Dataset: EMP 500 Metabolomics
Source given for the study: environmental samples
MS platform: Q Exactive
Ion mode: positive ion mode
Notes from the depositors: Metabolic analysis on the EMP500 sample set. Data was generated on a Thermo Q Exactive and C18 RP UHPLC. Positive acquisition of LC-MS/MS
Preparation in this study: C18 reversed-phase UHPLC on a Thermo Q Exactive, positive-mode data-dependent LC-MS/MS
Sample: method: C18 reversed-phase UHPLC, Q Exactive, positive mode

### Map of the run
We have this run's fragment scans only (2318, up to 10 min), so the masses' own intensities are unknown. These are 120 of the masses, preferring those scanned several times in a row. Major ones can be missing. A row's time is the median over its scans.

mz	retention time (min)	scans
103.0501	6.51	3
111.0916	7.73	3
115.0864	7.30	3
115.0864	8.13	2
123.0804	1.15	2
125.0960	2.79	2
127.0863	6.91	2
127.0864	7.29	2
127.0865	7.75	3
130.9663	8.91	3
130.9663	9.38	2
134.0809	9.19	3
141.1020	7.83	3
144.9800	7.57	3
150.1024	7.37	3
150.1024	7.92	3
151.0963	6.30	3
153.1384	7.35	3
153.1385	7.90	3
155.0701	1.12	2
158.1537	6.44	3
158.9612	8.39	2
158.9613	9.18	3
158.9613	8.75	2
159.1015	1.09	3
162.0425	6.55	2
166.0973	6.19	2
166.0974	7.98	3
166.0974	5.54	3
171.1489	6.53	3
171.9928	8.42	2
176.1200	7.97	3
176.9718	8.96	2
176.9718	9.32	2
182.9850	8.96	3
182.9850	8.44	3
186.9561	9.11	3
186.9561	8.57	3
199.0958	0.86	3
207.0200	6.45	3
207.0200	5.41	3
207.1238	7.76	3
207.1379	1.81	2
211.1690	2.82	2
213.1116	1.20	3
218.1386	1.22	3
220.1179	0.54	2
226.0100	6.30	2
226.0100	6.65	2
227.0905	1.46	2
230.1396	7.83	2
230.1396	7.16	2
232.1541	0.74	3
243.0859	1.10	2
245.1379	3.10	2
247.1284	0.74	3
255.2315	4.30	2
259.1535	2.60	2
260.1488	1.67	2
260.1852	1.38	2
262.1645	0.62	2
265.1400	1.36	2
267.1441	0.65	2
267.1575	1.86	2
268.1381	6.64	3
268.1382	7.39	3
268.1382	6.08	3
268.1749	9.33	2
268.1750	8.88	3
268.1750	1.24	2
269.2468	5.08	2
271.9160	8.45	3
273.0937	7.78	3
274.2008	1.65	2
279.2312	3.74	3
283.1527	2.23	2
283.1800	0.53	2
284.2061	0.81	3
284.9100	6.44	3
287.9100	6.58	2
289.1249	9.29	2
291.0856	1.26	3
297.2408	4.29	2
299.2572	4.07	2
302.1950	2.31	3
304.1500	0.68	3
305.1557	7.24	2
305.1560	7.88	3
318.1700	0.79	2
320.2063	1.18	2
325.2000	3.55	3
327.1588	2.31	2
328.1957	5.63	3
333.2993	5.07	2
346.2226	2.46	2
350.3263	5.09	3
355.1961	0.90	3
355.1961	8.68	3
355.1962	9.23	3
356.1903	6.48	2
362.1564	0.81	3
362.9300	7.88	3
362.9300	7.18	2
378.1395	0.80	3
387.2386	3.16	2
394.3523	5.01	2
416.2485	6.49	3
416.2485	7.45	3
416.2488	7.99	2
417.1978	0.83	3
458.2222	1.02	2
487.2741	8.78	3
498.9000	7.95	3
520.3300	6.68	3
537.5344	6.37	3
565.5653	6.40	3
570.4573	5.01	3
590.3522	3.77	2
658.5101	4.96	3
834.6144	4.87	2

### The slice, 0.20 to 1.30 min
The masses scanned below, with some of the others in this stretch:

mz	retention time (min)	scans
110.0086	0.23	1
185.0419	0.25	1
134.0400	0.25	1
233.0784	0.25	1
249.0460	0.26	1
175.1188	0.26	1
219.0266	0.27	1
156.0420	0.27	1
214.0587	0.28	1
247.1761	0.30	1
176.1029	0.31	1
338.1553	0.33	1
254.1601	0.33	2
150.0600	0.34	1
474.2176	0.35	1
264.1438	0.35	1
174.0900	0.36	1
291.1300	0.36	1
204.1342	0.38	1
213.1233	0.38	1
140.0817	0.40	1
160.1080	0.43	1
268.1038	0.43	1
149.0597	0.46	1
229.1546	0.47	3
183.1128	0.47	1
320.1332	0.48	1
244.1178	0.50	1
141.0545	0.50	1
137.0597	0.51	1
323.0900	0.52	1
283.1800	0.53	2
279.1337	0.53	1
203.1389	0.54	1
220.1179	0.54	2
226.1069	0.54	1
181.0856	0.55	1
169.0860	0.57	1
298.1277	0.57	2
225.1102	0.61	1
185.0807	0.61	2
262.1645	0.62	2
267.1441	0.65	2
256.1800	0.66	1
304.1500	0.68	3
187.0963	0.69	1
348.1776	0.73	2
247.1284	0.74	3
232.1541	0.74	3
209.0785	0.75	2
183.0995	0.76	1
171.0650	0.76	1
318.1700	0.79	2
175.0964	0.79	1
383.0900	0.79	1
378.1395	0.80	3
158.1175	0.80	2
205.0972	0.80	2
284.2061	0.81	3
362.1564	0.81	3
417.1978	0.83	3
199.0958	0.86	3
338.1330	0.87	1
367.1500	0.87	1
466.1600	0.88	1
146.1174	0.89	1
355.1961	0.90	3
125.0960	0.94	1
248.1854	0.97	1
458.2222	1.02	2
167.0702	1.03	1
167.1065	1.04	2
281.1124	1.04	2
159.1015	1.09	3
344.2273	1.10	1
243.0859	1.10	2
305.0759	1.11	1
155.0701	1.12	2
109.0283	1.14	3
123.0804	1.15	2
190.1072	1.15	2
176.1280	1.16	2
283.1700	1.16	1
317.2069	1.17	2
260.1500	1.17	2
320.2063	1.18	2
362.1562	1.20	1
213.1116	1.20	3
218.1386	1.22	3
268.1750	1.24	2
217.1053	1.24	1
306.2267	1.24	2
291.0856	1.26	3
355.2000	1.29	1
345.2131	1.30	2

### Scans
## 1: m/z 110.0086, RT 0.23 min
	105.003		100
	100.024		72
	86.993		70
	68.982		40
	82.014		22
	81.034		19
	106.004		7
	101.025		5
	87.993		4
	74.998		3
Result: Reads as magnesium adduct ion (MgC3H4NO2+).

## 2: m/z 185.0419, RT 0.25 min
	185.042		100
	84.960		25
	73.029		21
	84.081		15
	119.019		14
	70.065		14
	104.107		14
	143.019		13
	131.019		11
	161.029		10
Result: Low-mass fragments fit 73.029 C3H5O2+.

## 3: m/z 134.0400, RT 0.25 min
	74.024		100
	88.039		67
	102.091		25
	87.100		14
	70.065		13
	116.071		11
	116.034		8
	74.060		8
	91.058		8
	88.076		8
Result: Low-mass fragments fit 74.060 C3H8NO+.

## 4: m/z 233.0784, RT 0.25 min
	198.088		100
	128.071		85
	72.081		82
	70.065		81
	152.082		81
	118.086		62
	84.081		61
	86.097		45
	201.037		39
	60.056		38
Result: Low-mass fragments fit 152.082 C7H10N3O+, 128.071 C6H10NO2+, 118.086 C5H12NO2+, 86.097 C5H12N+, 84.081 C5H10N+, 72.081 C4H10N+, 70.065 C4H8N+. Possible markers: 86.097 (leucine or isoleucine immonium), 84.081 (lysine or pipecolate immonium), 70.065 (proline immonium).

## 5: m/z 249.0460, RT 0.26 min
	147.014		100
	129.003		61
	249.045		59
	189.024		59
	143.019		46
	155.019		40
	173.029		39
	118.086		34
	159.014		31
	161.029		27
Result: Losses from the precursor: C2H4O2 to 189.024.

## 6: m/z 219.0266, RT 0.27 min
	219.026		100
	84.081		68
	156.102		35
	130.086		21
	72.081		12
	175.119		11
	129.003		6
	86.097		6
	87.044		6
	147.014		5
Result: Not annotated.

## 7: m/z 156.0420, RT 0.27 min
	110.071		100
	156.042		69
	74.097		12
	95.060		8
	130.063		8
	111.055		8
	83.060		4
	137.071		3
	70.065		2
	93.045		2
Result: Best ion formula, uncertain: C3H11NO4P+. This scan alone may not settle the call. Much of the strong signal is not assigned to this ion.

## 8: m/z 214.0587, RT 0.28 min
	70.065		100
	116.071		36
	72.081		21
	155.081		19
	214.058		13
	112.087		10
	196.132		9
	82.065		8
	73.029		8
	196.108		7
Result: Likely Citrulline, NC(=O)NCCCC(N)C(=O)O (C6H13N3O3, [M+K]+). Class: Carboxylic acids and derivatives. Another ion of the same compound would help confirm this.
Peak assignments:
70.065 = C4H8N+
72.081 = C4H10N+
73.029 = C3H5O2+
82.065 = C5H8N+
112.087 = C5H10N3+
116.071 = C5H10NO2+ from *CCCC(N)C(=O)O
214.058 = C6H13KN3O3+ (precursor)

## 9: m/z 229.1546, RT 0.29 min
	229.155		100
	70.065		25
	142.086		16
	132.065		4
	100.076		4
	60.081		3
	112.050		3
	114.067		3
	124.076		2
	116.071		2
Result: [M]+ of C11H21N2O3; best candidate, uncertain: Tmap, CC(C(=O)N1CCCC1C(=O)[O-])[N+](C)(C)C. Class: Carboxylic acids and derivatives.
Chance of each structure for C11H20N2O3 [M]+:
Tmap, CC(C(=O)N1CCCC1C(=O)[O-])[N+](C)(C)C, p=68%
none of these, p=32%
Peak assignments:
60.081 = C3H10N+
70.065 = C4H8N+
100.076 = C5H10NO+
116.071 = C5H10NO2+
124.076 = C7H10NO+
132.065 = C5H10NO3+ (loss of C6H11N)
142.086 = C7H12NO2+ (loss of C4H9NO)
229.155 = C11H21N2O3+ (precursor)

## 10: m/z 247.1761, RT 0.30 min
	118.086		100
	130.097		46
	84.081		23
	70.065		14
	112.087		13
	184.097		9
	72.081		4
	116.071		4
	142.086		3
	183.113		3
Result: Low-mass fragments fit 130.097 C5H12N3O+, 118.086 C5H12NO2+, 112.087 C5H10N3+, 84.081 C5H10N+, 70.065 C4H8N+. Possible markers: 84.081 (lysine or pipecolate immonium). Candidate ion formulas, none certain: C10H23N4O3+ 0.26.

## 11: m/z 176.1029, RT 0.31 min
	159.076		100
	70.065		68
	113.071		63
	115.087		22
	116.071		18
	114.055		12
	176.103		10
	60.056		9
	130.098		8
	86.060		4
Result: Elutes with scan 8, and the two masses fit one molecule, C6H13N3O3, as [M+K]+ there and [M+H]+ here. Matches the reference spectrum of Citrulline. Formula C6H13N3O3, ion [M+H]+, structure NC(=O)NCCCC(N)C(=O)O. Compound class: Organic acids and derivatives / Carboxylic acids and derivatives.
Peak assignments:
70.065 = C4H8N+
86.060 = C4H8NO+ (loss of C2H6N2O2)
113.071 = C5H9N2O+ (loss of CH5NO2)
114.055 = C5H8NO2+ (loss of CH6N2O)
115.087 = C5H11N2O+ (loss of CH3NO2)
116.071 = C5H10NO2+ from *CCCC(N)C(=O)O
130.098 = C5H12N3O+ (loss of CH2O2)
159.076 = C6H11N2O3+ (loss of NH3)
176.103 = C6H14N3O3+ (precursor)

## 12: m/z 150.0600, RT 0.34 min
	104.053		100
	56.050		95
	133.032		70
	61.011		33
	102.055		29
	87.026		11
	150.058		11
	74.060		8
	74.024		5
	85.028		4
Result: Ion C5H12NO2S+, likely [M+H]+ of C5H11NO2S; structure open. Class: Carboxylic acids and derivatives.
Chance of each structure for C5H11NO2S [M+H]+:
Methionine, CSCCC(N)C(=O)O, p=15%
none of these, p=85%
Peak assignments:
56.050 = C3H6N+ (loss of C2H6O2S)
61.011 = C2H5S+ (loss of C3H7NO2)
74.024 = C2H4NO2+ (loss of C3H8S)
74.060 = C3H8NO+ (loss of C2H4OS)
87.026 = C4H7S+ (loss of CH5NO2)
102.055 = C4H8NO2+ (loss of CH4S)
104.053 = C4H10NS+ (loss of CH2O2)
133.032 = C5H9O2S+ (loss of NH3)
150.058 = C5H12NO2S+ (precursor)

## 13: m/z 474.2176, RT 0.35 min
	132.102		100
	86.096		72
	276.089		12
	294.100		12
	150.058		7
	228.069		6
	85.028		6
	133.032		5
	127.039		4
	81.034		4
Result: Best ion formula, uncertain: C18H36NO13+. Another ion of the same compound would help confirm this.
Peak assignments:
81.034 = C5H5O+
85.028 = C4H5O2+
86.096 = C5H12N+
127.039 = C6H7O3+
132.102 = C6H14NO2+

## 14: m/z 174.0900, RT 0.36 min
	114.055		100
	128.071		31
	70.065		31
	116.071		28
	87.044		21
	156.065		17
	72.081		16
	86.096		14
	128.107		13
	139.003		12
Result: Low-mass fragments fit 86.096 C5H12N+, 72.081 C4H10N+, 70.065 C4H8N+. Possible markers: 70.065 (proline immonium).

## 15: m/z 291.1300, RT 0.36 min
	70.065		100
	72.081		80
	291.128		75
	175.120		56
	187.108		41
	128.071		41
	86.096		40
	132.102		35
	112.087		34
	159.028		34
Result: [M+H]+ of C10H18N4O6; best candidate, uncertain: NC(=O)NCCCC(NC(=O)CC(N)C(=O)O)C(=O)O. This scan alone may not settle the call.
Chance of each structure for C10H18N4O6 [M+H]+:
NC(=O)NCCCC(NC(=O)CC(N)C(=O)O)C(=O)O, p=67%
none of these, p=33%
Peak assignments:
70.065 = C4H8N+
72.081 = C4H10N+
86.096 = C5H12N+
112.087 = C5H10N3+
128.071 = C6H10NO2+
132.102 = C6H14NO2+
159.028 = C6H7O5+
175.120 = C6H15N4O2+
187.108 = C8H15N2O3+
291.128 = C10H19N4O6+ (precursor)

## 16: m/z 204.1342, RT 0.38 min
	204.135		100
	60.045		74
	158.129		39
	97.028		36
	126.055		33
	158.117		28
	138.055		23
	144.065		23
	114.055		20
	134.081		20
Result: Ion C8H18N3O3+, likely [M+H]+ of C8H17N3O3; structure open.
Chance of each structure for C8H17N3O3 [M+H]+:
CN=C(NC)NCCCC(O)C(=O)O (in silico), p=15%
none of these, p=85%
Peak assignments:
60.045 = C2H6NO+
97.028 = C5H5O2+
114.055 = C5H8NO2+ (loss of C3H10N2O)
126.055 = C6H8NO2+
134.081 = C5H12NO3+ (loss of C3H6N2)
144.065 = C6H10NO3+ (loss of C2H8N2)
158.129 = C7H16N3O+ (loss of CH2O2)
204.135 = C8H18N3O3+ (precursor)

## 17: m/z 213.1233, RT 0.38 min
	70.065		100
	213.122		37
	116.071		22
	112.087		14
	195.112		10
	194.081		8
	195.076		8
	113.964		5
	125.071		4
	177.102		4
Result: Likely Pro-Pro, O=C(O)C1CCCN1C(=O)C1CCCN1 or a close isomer (C10H16N2O3, [M+H]+).
Peak assignments:
70.065 = C4H8N+
116.071 = C5H10NO2+ (loss of C5H7NO)
125.071 = C6H9N2O+ (loss of C4H8O2)
177.102 = C10H13N2O+ (loss of 2 H2O)
195.112 = C10H15N2O2+ (loss of H2O)
213.122 = C10H17N2O3+ (precursor)

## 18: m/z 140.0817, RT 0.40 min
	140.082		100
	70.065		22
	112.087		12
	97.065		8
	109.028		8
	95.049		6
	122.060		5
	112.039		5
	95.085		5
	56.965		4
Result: Ion C6H10N3O+, likely [M+H]+ of C6H9N3O; structure open.

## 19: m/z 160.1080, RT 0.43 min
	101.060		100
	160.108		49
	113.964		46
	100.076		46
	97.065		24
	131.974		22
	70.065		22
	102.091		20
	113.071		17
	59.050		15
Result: Ion C6H14N3O2+, likely [M+H]+ of C6H13N3O2; structure open. This scan alone may not settle the call.
Chance of each structure for C6H13N3O2 [M+H]+:
Guanidinobutyric acid methyl ester, COC(=O)CCCNC(=N)N, p=7%
delta-guanidinovaleric acid, N=C(N)NCCCCC(=O)O, p=6%
none of these, p=87%
Peak assignments:
59.050 = C3H7O+
70.065 = C4H8N+ (loss of C2H6N2O2)
100.076 = C5H10NO+ (loss of CH4N2O)
101.060 = C5H9O2+ (loss of CH5N3)
102.091 = C5H12NO+ (loss of CH2N2O)
113.071 = C5H9N2O+ (loss of CH5NO)
160.108 = C6H14N3O2+ (precursor)

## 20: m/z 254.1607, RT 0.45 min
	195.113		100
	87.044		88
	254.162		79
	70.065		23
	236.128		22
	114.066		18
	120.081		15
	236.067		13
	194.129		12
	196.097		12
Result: Ion C11H20N5O2+, likely [M+H]+ of C11H19N5O2; structure open.
Chance of each structure for C11H19N5O2 [M+H]+:
Verpacamide A, NC(N)=NCCCC1NC(=O)C2CCCN2C1=O, p=38%
none of these, p=62%
Peak assignments:
70.065 = C4H8N+
87.044 = C4H7O2+
114.066 = C4H8N3O+
120.081 = C8H10N+
194.129 = C10H16N3O+ (loss of CH4N2O)
195.113 = C10H15N2O2+ (loss of CH5N3)
236.128 = C11H16N4O2+•
254.162 = C11H20N5O2+ (precursor)

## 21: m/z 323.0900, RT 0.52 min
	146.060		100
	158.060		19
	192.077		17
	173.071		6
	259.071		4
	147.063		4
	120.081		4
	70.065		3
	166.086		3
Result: Candidate ion formulas, none certain: C14H16ClN4O3+ 0.17.

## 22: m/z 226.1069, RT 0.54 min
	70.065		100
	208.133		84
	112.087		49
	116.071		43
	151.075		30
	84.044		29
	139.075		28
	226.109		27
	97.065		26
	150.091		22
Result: Ion C11H16NO4+, likely [M+H]+ of C11H15NO4; structure open.
Peak assignments:
70.065 = C4H8N+
84.044 = C4H6NO+
97.065 = C6H9O+
116.071 = C5H10NO2+
139.075 = C8H11O2+ (loss of C3H5NO2)
150.091 = C9H12NO+ (loss of C2H4O3)
151.075 = C9H11O2+ (loss of C2H5NO2)
226.109 = C11H16NO4+ (precursor)

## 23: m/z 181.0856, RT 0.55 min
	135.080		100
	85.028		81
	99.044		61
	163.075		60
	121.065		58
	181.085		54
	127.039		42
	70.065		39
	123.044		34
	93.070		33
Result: Losses from the precursor: H2O to 163.075, CH2O2 to 135.080, C2H4O2 to 121.065. Low-mass fragments fit 135.080 C9H11O+, 127.039 C6H7O3+, 123.044 C7H7O2+, 121.065 C8H9O+, 99.044 C5H7O2+, 93.070 C7H9+, 85.028 C4H5O2+, 70.065 C4H8N+. Possible markers: 70.065 (proline immonium).

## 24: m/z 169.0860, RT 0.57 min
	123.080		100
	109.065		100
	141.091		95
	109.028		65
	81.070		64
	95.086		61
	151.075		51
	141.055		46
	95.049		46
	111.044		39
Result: Losses from the precursor: CO to 141.091, CH2O2 to 123.080, C2H4O2 to 109.065, C2H2O3 to 95.086. Low-mass fragments fit 141.091 C8H13O2+, 141.055 C7H9O3+, 123.080 C8H11O+, 111.044 C6H7O2+, 109.065 C7H9O+, 109.028 C6H5O2+, 95.086 C7H11+, 95.049 C6H7O+, 81.070 C6H9+.

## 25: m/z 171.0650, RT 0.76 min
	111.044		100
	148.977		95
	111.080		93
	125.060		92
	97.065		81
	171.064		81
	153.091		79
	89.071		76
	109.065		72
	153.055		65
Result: Ion C8H11O4+, likely [M+H]+ of C8H10O4; structure open.
Peak assignments:
97.065 = C6H9O+ (loss of C2H2O3)
109.065 = C7H9O+ (loss of CH2O3)
111.044 = C6H7O2+ (loss of C2H4O2)
125.060 = C7H9O2+ (loss of CH2O2)
153.055 = C8H9O3+ (loss of H2O)
171.064 = C8H11O4+ (precursor)

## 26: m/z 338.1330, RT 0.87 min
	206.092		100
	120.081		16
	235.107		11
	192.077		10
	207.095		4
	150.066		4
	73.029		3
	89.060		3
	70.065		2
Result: Ion C15H20N3O6+, likely [M+H]+ of C15H19N3O6; structure open. This scan alone may not settle the call.
Peak assignments:
120.081 = C8H10N+
192.077 = C9H10N3O2+
206.092 = C10H12N3O2+
235.107 = C12H15N2O3+

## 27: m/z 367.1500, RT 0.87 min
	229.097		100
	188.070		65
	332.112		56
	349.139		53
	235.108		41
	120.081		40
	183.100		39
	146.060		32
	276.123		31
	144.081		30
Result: Likely 1-beta-D-Glucopyranosyl-L-tryptophan, NC(Cc1cn(C2OC(CO)C(O)C(O)C2O)c2ccccc12)C(=O)O or a close isomer (C17H22N2O7, [M+H]+).
Peak assignments:
120.081 = C8H10N+
144.081 = C10H10N+
146.060 = C9H8NO+
188.070 = C11H10NO2+
229.097 = C13H13N2O2+
235.108 = C12H15N2O3+
276.123 = C15H18NO4+ (loss of C2H5NO3)
332.112 = C17H18NO6+ (loss of H2O + NH3)
349.139 = C17H21N2O6+ (loss of H2O)

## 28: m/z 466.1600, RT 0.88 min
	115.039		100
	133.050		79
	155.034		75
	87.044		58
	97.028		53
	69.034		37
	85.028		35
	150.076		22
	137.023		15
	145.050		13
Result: Candidate ion formulas, none certain: C24H24N3O7+ 0.58. Top candidate: [M+H]+ of C24H23N3O7. Under C24H24N3O7+: fragment formulas: 155.034 C7H7O4+, 150.076 C5H12NO4+, 145.050 C6H9O4+, 137.023 C7H5O3+, 133.050 C5H9O4+, 115.039 C5H7O3+, 97.028 C5H5O2+, 87.044 C4H7O2+, 85.028 C4H5O2+, 69.034 C4H5O+.

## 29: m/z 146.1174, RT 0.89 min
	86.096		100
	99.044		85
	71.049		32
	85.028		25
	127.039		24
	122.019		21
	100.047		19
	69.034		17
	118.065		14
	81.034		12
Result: The ion is C7H16NO2+. Much of the strong signal is not assigned to this ion.

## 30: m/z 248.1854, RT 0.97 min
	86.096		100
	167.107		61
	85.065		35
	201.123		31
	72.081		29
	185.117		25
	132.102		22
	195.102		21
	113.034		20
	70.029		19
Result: The ion is C12H26NO4+.
Peak assignments:
85.065 = C5H9O+
167.107 = C10H15O2+
185.117 = C10H17O3+

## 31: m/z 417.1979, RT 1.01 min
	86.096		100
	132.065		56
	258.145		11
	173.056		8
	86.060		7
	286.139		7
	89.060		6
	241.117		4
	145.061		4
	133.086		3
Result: Ion C17H29N4O8+, likely [M+H]+ of C17H28N4O8; structure open.
Chance of each structure for C17H28N4O8 [M+H]+:
CCC(C)C(NC(=O)C(CC(=O)O)NC(=O)CN)C(=O)N1CC(O)CC1C(=O)O (in silico), p=7%
CC(C)CC(NC(=O)CNC(=O)C(N)CC(=O)O)C(=O)N1CC(O)CC1C(=O)O (in silico), p=7%
CCC(C)C(NC(=O)CNC(=O)C(N)CC(=O)O)C(=O)N1CC(O)CC1C(=O)O (in silico), p=4%
none of these, p=82%
Peak assignments:
86.060 = C4H8NO+
86.096 = C5H12N+
89.060 = C4H9O2+
132.065 = C5H10NO3+
173.056 = C6H9N2O4+
241.117 = C11H17N2O4+
258.145 = C11H20N3O4+
286.139 = C12H20N3O5+

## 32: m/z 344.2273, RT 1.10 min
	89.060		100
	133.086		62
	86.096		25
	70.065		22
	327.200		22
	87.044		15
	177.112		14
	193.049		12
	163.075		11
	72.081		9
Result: The ion is C14H34NO8+. Class: Organooxygen compounds.
Peak assignments:
87.044 = C4H7O2+
89.060 = C4H9O2+
133.086 = C6H13O3+
163.075 = C10H11O2+
177.112 = C8H17O4+
327.200 = C14H31O8+ (loss of NH3)

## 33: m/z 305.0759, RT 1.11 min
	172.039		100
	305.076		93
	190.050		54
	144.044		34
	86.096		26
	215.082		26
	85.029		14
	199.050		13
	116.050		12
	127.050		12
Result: Ion C14H13N2O6+, likely [M+H]+ of C14H12N2O6; structure open.
Chance of each structure for C14H12N2O6 [M+H]+:
2-(2-oxo-1,2-dihydroquinoline-4-carboxamido)succinic acid, O=C(O)CC(NC(=O)c1cc(O)nc2ccccc12)C(=O)O, p=17%
none of these, p=83%
Peak assignments:
85.029 = C4H5O2+
116.050 = C8H6N+
127.050 = C5H7N2O2+
144.044 = C9H6NO+
172.039 = C10H6NO2+
190.050 = C10H8NO3+
199.050 = C11H7N2O2+
215.082 = C12H11N2O2+ (loss of C2H2O4)
305.076 = C14H13N2O6+ (precursor)

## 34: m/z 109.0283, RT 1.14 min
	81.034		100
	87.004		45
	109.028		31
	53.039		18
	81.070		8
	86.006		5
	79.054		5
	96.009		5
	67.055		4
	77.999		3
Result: The ion is C6H5O2+.
Chance of each structure:
1,4-benzoquinone, O=C1C=CC(=O)C=C1 as [M+H]+, p=27%
5-Hydroxymethyl-2-furancarboxaldehyde, O=Cc1ccc(CO)o1 as [M+H-H2O]+, p=10%
1,2-Benzoquinone, O=C1C=CC=CC1=O as [M+H]+, p=6%
none of these, p=57%
Peak assignments:
53.039 = C4H5+ (loss of C2O2)
81.034 = C5H5O+ (loss of CO)
109.028 = C6H5O2+ (precursor)

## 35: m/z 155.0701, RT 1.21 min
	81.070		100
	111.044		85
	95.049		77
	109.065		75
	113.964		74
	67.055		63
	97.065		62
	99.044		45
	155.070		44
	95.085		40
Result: The ion is C8H11O3+.
Peak assignments:
67.055 = C5H7+ (loss of C3H4O3)
81.070 = C6H9+ (loss of C2H2O3)
95.049 = C6H7O+ (loss of C2H4O2)
97.065 = C6H9O+ (loss of C2H2O2)
99.044 = C5H7O2+ (loss of C3H4O)
109.065 = C7H9O+ (loss of CH2O2)
111.044 = C6H7O2+ (loss of C2H4O)
155.070 = C8H11O3+ (precursor)

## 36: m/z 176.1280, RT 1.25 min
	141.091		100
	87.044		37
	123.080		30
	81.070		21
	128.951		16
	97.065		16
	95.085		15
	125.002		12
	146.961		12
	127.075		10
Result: Ion C8H18NO3+, likely [M+NH4]+ of C8H14O3; structure open.
Peak assignments:
81.070 = C6H9+
87.044 = C4H7O2+ (loss of C4H11NO)
95.085 = C7H11+
97.065 = C6H9O+
123.080 = C8H11O+ (loss of 2 H2O + NH3)
127.075 = C7H11O2+
141.091 = C8H13O2+ (loss of H2O + NH3)

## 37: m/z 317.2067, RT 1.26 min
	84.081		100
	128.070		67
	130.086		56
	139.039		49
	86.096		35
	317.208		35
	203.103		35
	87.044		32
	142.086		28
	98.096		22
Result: Ion C15H29N2O5+, likely [M+H]+ of C15H28N2O5; structure open.
Peak assignments:
84.081 = C5H10N+
86.096 = C5H12N+
87.044 = C4H7O2+
98.096 = C6H12N+
128.070 = C6H10NO2+
130.086 = C6H12NO2+
139.039 = C7H7O3+
142.086 = C7H12NO2+
203.103 = C8H15N2O4+
317.208 = C15H29N2O5+ (precursor)

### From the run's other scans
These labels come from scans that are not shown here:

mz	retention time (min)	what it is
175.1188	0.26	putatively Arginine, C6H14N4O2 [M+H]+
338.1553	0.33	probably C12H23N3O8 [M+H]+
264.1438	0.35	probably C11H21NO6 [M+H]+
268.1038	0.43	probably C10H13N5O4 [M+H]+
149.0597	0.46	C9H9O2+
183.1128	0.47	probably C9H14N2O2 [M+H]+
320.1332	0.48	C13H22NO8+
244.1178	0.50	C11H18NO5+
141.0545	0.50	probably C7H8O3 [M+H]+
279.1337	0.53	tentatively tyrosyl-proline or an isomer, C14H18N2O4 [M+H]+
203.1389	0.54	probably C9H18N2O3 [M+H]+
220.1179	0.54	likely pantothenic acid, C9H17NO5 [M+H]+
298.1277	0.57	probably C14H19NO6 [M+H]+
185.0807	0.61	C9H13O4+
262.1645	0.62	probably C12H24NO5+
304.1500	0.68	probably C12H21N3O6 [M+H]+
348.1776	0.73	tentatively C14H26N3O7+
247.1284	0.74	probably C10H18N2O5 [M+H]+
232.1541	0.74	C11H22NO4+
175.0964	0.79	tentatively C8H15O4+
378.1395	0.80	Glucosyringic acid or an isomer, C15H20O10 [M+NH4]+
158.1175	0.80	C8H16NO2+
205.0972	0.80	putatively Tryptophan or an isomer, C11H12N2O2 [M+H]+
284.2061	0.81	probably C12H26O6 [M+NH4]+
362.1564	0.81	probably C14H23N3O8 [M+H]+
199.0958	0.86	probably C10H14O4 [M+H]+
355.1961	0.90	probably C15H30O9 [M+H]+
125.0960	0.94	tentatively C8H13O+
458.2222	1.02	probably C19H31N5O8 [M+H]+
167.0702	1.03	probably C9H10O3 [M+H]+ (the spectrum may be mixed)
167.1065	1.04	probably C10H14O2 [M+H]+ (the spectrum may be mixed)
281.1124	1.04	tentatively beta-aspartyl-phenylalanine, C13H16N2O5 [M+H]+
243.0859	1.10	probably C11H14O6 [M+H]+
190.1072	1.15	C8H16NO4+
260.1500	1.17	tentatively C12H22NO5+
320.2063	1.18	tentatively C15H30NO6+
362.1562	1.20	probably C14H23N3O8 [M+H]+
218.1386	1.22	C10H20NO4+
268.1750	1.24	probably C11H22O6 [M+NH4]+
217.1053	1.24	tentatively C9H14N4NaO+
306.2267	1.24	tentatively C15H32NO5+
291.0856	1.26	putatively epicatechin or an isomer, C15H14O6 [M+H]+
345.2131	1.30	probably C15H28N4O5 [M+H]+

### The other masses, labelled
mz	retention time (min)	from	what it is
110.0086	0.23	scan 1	probably a magnesium adduct ion
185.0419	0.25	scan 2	unassigned
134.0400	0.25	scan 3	unassigned
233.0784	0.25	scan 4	unassigned
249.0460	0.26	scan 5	unassigned
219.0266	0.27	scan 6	unassigned
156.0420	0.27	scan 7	tentatively C3H11NO4P+ (the spectrum may be mixed)
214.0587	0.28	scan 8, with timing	probably [M+K]+ of the molecule that gives 176.1029 (putatively Citrulline)
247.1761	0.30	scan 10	unassigned
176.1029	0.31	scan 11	putatively Citrulline, C6H13N3O3 [M+H]+
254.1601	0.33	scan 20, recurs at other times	probably C11H19N5O2 [M+H]+ (perhaps background, or a peak's tail)
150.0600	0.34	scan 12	probably C5H11NO2S [M+H]+
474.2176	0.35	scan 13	tentatively C18H36NO13+
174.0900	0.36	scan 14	unassigned
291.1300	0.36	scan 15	tentatively NC(=O)NCCCC(NC(=O)CC(N)C(=O)O)C(=O)O, C10H18N4O6 [M+H]+
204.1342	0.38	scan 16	probably C8H17N3O3 [M+H]+
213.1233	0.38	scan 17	likely Pro-Pro or an isomer, C10H16N2O3 [M+H]+
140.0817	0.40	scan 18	probably C6H9N3O [M+H]+
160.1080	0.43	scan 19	probably C6H13N3O2 [M+H]+
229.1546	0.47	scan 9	tentatively Tmap, C11H21N2O3 [M]+
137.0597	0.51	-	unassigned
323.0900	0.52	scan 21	unassigned
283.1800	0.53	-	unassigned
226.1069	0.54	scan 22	probably C11H15NO4 [M+H]+
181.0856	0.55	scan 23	unassigned
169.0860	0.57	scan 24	unassigned
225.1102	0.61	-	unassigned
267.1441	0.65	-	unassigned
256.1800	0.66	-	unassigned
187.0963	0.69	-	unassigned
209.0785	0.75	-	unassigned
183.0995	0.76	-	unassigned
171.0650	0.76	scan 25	probably C8H10O4 [M+H]+
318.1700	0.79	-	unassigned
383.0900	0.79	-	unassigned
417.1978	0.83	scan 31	probably C17H28N4O8 [M+H]+
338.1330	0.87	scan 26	probably C15H19N3O6 [M+H]+
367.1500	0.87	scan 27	likely 1-beta-D-Glucopyranosyl-L-tryptophan or an isomer, C17H22N2O7 [M+H]+
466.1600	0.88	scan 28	unassigned
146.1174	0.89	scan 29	probably C7H16NO2+ (the spectrum may be mixed)
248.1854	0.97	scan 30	C12H26NO4+
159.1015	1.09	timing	probably [M+H]+ of the molecule that gives 176.1280 (C8H14O3)
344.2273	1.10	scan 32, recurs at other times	C14H34NO8+ (perhaps background, or a peak's tail)
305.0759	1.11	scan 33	probably C14H12N2O6 [M+H]+
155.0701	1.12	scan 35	C8H11O3+
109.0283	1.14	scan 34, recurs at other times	C6H5O2+ (perhaps background, or a peak's tail)
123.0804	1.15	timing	probably [M+H-2H2O]+ of the molecule that gives 176.1280 (C8H14O3)
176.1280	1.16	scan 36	probably C8H14O3 [M+NH4]+
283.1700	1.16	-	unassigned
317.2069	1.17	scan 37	probably C15H28N2O5 [M+H]+
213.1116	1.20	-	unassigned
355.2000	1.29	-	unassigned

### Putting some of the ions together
- At 0.31 min, 2 masses probably come from one molecule, putatively Citrulline (C6H13N3O3): 176.1029 [M+H]+ and 214.0587 [M+K]+.
- At 1.16 min, 3 masses probably come from one molecule, C8H14O3: 176.1280 [M+NH4]+, 159.1015 [M+H]+ and 123.0804 [M+H-2H2O]+.